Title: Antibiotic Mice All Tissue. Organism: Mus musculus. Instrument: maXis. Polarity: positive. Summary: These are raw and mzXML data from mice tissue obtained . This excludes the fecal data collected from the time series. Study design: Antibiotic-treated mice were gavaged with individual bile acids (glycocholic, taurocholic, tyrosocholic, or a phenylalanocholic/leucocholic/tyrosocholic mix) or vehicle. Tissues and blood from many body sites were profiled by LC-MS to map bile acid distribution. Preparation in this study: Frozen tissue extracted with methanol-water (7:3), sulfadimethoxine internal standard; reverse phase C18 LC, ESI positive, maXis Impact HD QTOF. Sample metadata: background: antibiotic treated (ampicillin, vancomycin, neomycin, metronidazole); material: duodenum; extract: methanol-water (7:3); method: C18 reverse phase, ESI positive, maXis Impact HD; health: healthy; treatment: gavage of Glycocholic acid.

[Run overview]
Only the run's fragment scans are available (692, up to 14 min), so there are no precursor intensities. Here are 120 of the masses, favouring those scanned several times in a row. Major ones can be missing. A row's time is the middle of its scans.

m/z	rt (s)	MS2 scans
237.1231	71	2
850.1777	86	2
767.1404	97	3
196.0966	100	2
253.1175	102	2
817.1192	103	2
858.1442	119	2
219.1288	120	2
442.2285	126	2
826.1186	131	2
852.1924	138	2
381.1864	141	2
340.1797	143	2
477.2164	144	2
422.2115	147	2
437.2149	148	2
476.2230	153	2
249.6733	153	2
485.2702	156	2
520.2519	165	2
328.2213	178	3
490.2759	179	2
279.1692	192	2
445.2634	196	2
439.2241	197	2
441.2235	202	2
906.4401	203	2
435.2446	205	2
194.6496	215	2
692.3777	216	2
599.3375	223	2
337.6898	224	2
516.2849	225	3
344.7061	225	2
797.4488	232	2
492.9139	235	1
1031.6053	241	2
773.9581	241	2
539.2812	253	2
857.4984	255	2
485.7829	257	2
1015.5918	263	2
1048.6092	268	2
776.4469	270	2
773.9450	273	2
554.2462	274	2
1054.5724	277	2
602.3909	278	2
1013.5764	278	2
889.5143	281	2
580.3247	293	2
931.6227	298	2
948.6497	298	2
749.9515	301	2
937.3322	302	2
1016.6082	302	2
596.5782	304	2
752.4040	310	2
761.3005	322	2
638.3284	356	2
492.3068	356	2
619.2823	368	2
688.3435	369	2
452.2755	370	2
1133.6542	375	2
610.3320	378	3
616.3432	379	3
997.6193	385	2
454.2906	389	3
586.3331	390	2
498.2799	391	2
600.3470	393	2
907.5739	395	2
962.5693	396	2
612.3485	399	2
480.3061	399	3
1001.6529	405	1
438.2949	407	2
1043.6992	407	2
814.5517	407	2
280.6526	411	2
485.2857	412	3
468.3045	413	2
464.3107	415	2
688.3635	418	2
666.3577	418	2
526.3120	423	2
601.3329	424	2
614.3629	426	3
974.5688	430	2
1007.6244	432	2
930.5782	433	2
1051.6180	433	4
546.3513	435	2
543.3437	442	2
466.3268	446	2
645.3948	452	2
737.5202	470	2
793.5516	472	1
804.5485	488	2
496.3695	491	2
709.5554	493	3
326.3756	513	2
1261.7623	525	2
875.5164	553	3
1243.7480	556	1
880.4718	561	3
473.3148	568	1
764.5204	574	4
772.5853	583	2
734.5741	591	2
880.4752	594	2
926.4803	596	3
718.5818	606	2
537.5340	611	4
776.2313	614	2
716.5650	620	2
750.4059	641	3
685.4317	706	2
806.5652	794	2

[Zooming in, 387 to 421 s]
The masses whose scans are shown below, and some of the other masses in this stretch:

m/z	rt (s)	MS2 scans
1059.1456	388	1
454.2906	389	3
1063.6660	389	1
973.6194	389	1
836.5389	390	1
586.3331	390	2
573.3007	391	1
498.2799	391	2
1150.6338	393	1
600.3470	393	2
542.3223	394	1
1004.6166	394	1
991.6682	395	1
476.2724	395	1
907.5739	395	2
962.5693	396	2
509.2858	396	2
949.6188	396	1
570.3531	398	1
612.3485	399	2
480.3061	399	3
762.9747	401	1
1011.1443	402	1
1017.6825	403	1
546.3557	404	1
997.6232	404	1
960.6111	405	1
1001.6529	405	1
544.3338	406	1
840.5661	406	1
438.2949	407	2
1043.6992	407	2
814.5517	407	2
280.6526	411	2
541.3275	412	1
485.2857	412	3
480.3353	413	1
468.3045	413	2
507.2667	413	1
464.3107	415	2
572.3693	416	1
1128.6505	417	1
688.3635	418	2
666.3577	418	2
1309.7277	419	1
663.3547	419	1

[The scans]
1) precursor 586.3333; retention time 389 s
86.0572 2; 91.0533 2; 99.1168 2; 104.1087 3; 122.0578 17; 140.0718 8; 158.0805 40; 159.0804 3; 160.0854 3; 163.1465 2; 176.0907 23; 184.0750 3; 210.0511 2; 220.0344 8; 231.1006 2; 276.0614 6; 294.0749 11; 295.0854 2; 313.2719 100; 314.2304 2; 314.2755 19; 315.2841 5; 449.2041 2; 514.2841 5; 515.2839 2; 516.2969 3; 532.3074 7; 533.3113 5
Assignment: Ion C26H53NO11P+, likely [M+H]+ of C26H52NO11P; structure open. Estimated probability 0.77.
Assigned peaks:
313.2719 C19H37O3+
276.0614 C10H15NO6P+
176.0907 C7H14NO4+
158.0805 C7H12NO3+

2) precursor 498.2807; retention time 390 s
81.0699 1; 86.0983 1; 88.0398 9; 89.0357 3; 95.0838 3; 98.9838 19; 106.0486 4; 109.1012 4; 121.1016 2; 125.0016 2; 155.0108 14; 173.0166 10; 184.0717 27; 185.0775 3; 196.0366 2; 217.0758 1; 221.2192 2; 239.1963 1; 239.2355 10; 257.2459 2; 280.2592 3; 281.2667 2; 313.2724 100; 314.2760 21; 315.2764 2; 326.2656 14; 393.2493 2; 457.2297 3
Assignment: Probably LPS 16:0, C22H44NO9P, as [M+H]+. Estimated probability 0.74.
Assigned peaks:
313.2724 C19H37O3+
239.2355 C16H31O+
184.0717 C5H15NO4P+
109.1012 C8H13+
98.9838 H4O4P+
88.0398 C3H6NO2+

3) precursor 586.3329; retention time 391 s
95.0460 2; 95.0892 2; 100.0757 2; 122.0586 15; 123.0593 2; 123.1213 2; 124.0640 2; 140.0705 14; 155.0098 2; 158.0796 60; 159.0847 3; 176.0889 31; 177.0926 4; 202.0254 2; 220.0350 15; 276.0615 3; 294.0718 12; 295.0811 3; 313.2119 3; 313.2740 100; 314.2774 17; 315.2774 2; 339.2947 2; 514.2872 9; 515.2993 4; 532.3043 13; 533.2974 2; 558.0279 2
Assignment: Ion C26H53NO11P+, likely [M+H]+ of C26H52NO11P; structure open. Estimated probability 0.77.
Assigned peaks:
313.2740 C22H35N+•
294.0718 C10H17NO7P+
220.0350 C7H11NO5P+
158.0796 C7H12NO3+
140.0705 C7H10NO2+
122.0586 C7H8NO+

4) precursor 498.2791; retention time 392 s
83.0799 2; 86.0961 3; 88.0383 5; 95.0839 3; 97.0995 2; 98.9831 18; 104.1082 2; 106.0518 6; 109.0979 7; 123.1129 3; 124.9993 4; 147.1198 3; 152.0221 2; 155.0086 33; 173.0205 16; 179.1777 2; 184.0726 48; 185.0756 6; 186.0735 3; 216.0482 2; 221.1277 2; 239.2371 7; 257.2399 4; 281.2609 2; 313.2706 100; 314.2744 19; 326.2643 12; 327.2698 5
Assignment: The ion is C22H45NO9P+. A better scan would help confirm this.

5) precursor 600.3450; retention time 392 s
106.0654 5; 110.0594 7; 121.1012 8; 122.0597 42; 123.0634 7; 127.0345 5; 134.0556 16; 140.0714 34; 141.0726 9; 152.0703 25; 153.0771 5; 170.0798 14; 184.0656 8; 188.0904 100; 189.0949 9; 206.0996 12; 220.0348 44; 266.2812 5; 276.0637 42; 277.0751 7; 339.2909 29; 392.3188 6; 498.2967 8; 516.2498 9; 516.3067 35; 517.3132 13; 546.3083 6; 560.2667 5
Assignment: Low-mass fragments fit 152.0703 C8H10NO2+, 122.0597 C7H8NO+, 121.1012 C9H13+, 110.0594 C6H8NO+.

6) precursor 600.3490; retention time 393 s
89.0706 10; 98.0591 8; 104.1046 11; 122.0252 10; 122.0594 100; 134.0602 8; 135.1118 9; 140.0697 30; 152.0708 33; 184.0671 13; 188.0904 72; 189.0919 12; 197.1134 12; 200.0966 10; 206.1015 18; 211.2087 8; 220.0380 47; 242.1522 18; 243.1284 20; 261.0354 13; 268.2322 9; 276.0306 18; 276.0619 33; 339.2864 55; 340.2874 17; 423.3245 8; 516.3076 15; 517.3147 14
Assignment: Low-mass fragments fit 140.0697 C7H10NO2+, 135.1118 C5H15N2O2+, 122.0594 C7H8NO+, 89.0706 C3H9N2O+.

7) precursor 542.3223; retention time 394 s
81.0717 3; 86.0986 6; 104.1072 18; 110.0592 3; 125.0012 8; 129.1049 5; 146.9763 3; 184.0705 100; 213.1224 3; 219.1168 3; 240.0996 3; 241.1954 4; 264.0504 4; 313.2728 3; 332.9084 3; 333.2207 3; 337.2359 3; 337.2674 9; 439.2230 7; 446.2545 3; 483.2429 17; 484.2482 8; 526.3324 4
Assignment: The ion is C28H49NO7P+. A better scan would help confirm this.

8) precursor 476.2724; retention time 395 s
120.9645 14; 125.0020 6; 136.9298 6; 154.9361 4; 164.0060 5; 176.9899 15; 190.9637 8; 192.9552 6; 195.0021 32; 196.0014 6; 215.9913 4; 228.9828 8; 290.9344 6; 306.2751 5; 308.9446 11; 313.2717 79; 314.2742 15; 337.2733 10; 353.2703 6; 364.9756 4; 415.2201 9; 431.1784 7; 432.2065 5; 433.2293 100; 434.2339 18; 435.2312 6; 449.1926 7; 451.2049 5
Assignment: Tentatively the lipid LPE 16:0 (C21H44NO7P, [M+Na]+). Estimated probability 0.56.
Assigned peaks:
433.2293 C19H39NaO7P+
415.2201 C19H37NaO6P+
313.2717 C19H37O3+
306.2751 C18H37NNaO+
195.0021 C3H9NaO6P+
154.9361 CO7P+

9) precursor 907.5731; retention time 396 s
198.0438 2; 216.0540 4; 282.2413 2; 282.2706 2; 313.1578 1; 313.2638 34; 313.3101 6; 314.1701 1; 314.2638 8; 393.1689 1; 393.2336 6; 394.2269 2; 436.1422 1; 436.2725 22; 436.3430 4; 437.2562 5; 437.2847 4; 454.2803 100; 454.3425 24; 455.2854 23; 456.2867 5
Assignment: Comes out with scan 8, and together they fit one molecule, C21H44NO7P, as [M+Na]+ there and [2M+H]+ here. The ion is then C42H89N2O14P2+.
Assigned peaks:
437.2847 C20H41N2O8+

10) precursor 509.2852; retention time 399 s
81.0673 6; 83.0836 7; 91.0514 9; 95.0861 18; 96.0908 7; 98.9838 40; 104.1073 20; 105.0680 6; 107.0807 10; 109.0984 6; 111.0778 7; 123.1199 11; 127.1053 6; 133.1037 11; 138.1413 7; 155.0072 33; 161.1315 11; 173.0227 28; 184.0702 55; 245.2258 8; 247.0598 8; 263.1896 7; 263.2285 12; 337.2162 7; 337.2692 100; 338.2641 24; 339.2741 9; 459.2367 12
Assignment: Low-mass fragments fit 161.1315 C12H17+, 107.0807 C3H11N2O2+.

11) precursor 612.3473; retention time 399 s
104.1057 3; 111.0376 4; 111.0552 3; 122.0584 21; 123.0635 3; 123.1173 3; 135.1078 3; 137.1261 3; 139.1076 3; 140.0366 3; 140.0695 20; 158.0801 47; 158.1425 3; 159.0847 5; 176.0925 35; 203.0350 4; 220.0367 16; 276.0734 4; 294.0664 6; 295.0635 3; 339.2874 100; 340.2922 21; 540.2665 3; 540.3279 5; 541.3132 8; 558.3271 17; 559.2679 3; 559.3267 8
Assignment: Tentative composition C28H55NO11P+. Estimated probability 0.71.
Assigned peaks:
540.3279 C25H51NO9P+
339.2874 C21H39O3+
158.0801 C7H12NO3+
140.0695 C7H10NO2+
122.0584 C7H8NO+

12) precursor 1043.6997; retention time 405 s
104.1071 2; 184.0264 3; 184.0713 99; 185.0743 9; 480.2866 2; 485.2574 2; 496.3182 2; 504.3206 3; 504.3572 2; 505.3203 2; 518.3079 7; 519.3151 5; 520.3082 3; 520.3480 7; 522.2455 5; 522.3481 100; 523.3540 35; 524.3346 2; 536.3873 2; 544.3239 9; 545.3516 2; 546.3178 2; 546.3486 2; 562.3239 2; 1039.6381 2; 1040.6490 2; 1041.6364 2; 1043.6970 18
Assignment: The ion is C52H105N2O14P2+. Some main peaks are unassigned, so the spectrum may be mixed.

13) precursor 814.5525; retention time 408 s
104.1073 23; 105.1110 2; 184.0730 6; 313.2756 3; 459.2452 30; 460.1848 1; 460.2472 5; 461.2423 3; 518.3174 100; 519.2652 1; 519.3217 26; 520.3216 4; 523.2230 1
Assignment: Tentative composition C44H81NO10P+. A better scan would help confirm this. Estimated probability 0.72.
Assigned peaks:
184.0730 C5H15NO4P+
104.1073 C5H14NO+

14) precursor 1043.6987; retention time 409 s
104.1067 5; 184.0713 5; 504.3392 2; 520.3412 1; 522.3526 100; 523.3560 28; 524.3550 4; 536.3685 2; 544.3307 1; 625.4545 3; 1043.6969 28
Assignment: The ion is C52H105N2O14P2+. Some main peaks are unassigned, so the spectrum may be mixed.

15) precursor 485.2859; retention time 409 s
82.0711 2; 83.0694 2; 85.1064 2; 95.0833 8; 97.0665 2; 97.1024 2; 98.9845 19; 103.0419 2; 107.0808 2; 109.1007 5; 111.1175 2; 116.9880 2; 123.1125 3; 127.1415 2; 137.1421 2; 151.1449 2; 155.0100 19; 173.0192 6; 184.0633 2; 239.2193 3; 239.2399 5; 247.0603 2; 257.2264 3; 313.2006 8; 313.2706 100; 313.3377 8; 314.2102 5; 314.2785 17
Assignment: Probably LPG 16:0, C22H45O9P, as [M+H]+. A better scan would help confirm this. Estimated probability 0.75.
Assigned peaks:
313.2706 C19H37O3+
173.0192 C3H10O6P+
155.0100 C3H8O5P+
109.1007 C8H13+
98.9845 H4O4P+

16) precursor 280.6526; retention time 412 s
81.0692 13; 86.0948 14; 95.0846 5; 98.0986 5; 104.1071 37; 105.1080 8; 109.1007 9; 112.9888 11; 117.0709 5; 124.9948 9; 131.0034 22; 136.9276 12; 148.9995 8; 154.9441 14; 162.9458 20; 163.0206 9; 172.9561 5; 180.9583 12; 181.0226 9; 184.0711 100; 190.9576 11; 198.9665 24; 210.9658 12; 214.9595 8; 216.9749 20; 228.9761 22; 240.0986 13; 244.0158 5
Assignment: Likely inorganic or metal-containing ion. A better scan would help confirm this. Estimated probability 0.64.

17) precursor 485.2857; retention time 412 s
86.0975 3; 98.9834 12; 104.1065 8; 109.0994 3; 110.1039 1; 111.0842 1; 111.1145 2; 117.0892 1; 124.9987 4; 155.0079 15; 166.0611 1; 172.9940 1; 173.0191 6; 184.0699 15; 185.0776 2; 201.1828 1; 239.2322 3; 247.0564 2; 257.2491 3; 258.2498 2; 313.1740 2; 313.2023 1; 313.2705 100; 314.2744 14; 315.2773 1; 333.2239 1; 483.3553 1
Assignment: The ion is C22H46O9P+. A better scan would help confirm this.

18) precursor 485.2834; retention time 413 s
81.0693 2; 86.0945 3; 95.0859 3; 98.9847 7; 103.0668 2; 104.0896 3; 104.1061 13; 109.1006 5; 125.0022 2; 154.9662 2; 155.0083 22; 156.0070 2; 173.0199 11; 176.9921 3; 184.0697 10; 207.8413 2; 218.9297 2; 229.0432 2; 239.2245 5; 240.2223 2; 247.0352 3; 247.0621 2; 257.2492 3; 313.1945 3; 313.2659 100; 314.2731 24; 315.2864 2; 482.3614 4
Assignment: Tentative composition C22H46O9P+. A better scan would help confirm this.

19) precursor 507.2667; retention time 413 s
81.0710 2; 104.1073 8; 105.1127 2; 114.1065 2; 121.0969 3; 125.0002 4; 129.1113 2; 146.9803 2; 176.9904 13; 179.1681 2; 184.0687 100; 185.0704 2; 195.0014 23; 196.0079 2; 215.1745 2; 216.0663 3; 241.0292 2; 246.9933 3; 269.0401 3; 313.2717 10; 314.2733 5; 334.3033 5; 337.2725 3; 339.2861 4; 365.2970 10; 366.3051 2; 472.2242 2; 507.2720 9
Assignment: Elutes with scan 15, and together they fit one molecule, C22H45O9P, as [M+H]+ there and [M+Na]+ here. That would make the ion C22H45NaO9P+.
Assigned peaks:
507.2720 C22H45NaO9P+ (precursor)
313.2717 C19H37O3+
195.0014 C3H9NaO6P+
176.9904 C3H7NaO5P+

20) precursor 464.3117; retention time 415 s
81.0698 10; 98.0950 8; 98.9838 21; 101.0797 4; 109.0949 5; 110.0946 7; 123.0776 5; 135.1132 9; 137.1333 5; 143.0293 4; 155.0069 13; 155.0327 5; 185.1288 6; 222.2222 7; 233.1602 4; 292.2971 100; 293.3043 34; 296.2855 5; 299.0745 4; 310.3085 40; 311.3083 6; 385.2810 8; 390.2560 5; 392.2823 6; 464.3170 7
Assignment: Tentatively the lipid LPE O-18:2 (C23H46NO6P, [M+H]+). A better scan would help confirm this. Estimated probability 0.67.
Assigned peaks:
310.3085 C20H40NO+
292.2971 C20H38N+
98.9838 H4O4P+
98.0950 C6H12N+
81.0698 C6H9+

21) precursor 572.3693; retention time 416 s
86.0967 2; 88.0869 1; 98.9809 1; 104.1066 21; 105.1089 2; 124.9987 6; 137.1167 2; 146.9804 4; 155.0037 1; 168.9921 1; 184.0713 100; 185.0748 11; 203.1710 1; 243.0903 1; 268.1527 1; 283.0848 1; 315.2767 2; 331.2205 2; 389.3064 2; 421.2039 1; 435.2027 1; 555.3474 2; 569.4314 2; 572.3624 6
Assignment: Tentatively the lipid LPC 22:4 (C30H54NO7P, [M+H]+). Estimated probability 0.52.
Assigned peaks:
572.3624 C30H55NO7P+ (precursor)
124.9987 C2H6O4P+
104.1066 C5H14NO+

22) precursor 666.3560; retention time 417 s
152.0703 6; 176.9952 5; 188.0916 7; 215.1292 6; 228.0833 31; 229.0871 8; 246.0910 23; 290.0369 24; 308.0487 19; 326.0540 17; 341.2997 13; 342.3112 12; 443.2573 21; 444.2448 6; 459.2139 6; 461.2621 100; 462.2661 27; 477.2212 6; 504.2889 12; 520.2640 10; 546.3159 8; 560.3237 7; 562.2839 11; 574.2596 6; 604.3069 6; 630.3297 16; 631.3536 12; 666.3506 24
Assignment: Tentative composition C29H58NNaO12P+. Estimated probability 0.77.
Assigned peaks:
666.3506 C29H58NNaO12P+ (precursor)
520.2640 C22H44NNaO9P+
477.2212 C20H39NaO9P+
444.2448 C20H40NNaO6P+
443.2573 C21H40NaO8+
342.3112 C22H41NNa+
246.0910 C17H12NO+
228.0833 C8H15NNaO5+
188.0916 C8H14NO4+
152.0703 C8H10NO2+
Candidates for C29H58NO12P [M+Na]+, with the chance of each:
CCCCCCCCCCCCCCCCCC(=O)OCC(O)COP(=O)(O)OCCNCC1(O)OCC(O)C(O)C1O: 0.07
CCCCCCCCCCCCCCCCCC(=O)OC(CO)COP(=O)(O)OCCNCC1(O)OCC(O)C(O)C1O: 0.06
not listed: 0.87

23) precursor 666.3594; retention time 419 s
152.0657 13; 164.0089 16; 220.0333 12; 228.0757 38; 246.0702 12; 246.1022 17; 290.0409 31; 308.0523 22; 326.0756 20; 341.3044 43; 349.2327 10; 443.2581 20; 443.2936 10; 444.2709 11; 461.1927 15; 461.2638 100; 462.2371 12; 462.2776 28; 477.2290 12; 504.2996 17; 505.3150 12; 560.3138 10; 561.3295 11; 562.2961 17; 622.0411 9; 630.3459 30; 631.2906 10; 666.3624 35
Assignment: Tentative composition C29H58NNaO12P+. A better scan would help confirm this. Estimated probability 0.75.
Assigned peaks:
666.3624 C29H58NNaO12P+ (precursor)
461.2638 C23H42O7P+
443.2936 C22H44NaO7+
443.2581 C21H40NaO8+
349.2327 C19H34NaO4+
341.3044 C21H41O3+
228.0757 C8H16NNaO3P+
220.0333 C5H12NNaO5P+

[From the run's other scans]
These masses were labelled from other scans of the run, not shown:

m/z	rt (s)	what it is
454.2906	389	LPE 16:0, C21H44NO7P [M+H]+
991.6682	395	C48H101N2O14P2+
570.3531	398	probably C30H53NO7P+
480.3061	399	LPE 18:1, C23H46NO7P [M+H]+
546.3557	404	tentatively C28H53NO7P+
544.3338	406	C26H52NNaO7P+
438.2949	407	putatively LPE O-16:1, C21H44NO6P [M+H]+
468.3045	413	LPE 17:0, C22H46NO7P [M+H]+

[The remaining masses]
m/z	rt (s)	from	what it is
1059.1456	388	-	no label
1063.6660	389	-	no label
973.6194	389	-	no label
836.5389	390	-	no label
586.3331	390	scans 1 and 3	probably C26H52NO11P [M+H]+
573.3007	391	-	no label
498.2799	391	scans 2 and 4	likely LPS 16:0, C22H44NO9P [M+H]+
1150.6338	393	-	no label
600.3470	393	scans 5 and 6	no label
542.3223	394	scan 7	probably C28H49NO7P+
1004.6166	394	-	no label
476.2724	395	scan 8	tentatively LPE 16:0, C21H44NO7P [M+Na]+
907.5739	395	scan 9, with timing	probably [2M+H]+ of the molecule that gives 476.2724 (tentatively LPE 16:0)
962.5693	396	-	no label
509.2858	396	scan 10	no label
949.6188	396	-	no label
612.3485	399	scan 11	tentatively C28H55NO11P+
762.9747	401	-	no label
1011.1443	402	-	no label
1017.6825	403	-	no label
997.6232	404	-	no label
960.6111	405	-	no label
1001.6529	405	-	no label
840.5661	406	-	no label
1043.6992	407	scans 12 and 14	probably C52H105N2O14P2+ (the spectrum may be mixed)
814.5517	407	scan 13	tentatively C44H81NO10P+
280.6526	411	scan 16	probably an inorganic or metal-containing ion
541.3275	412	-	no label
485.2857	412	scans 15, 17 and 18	likely LPG 16:0, C22H45O9P [M+H]+
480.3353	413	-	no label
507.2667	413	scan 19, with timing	probably [M+Na]+ of the molecule that gives 485.2857 (likely LPG 16:0)
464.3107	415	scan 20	tentatively LPE O-18:2, C23H46NO6P [M+H]+
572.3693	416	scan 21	tentatively LPC 22:4, C30H54NO7P [M+H]+
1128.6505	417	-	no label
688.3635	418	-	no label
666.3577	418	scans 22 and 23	tentatively C29H58NNaO12P+
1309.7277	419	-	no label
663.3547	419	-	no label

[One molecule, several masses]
- At 395 s, 2 masses probably come from one molecule, tentatively LPE 16:0 (C21H44NO7P): 476.2724 [M+Na]+ and 907.5739 [2M+H]+.
- At 412 s, 2 masses probably come from one molecule, likely LPG 16:0 (C22H45O9P): 485.2857 [M+H]+ and 507.2667 [M+Na]+.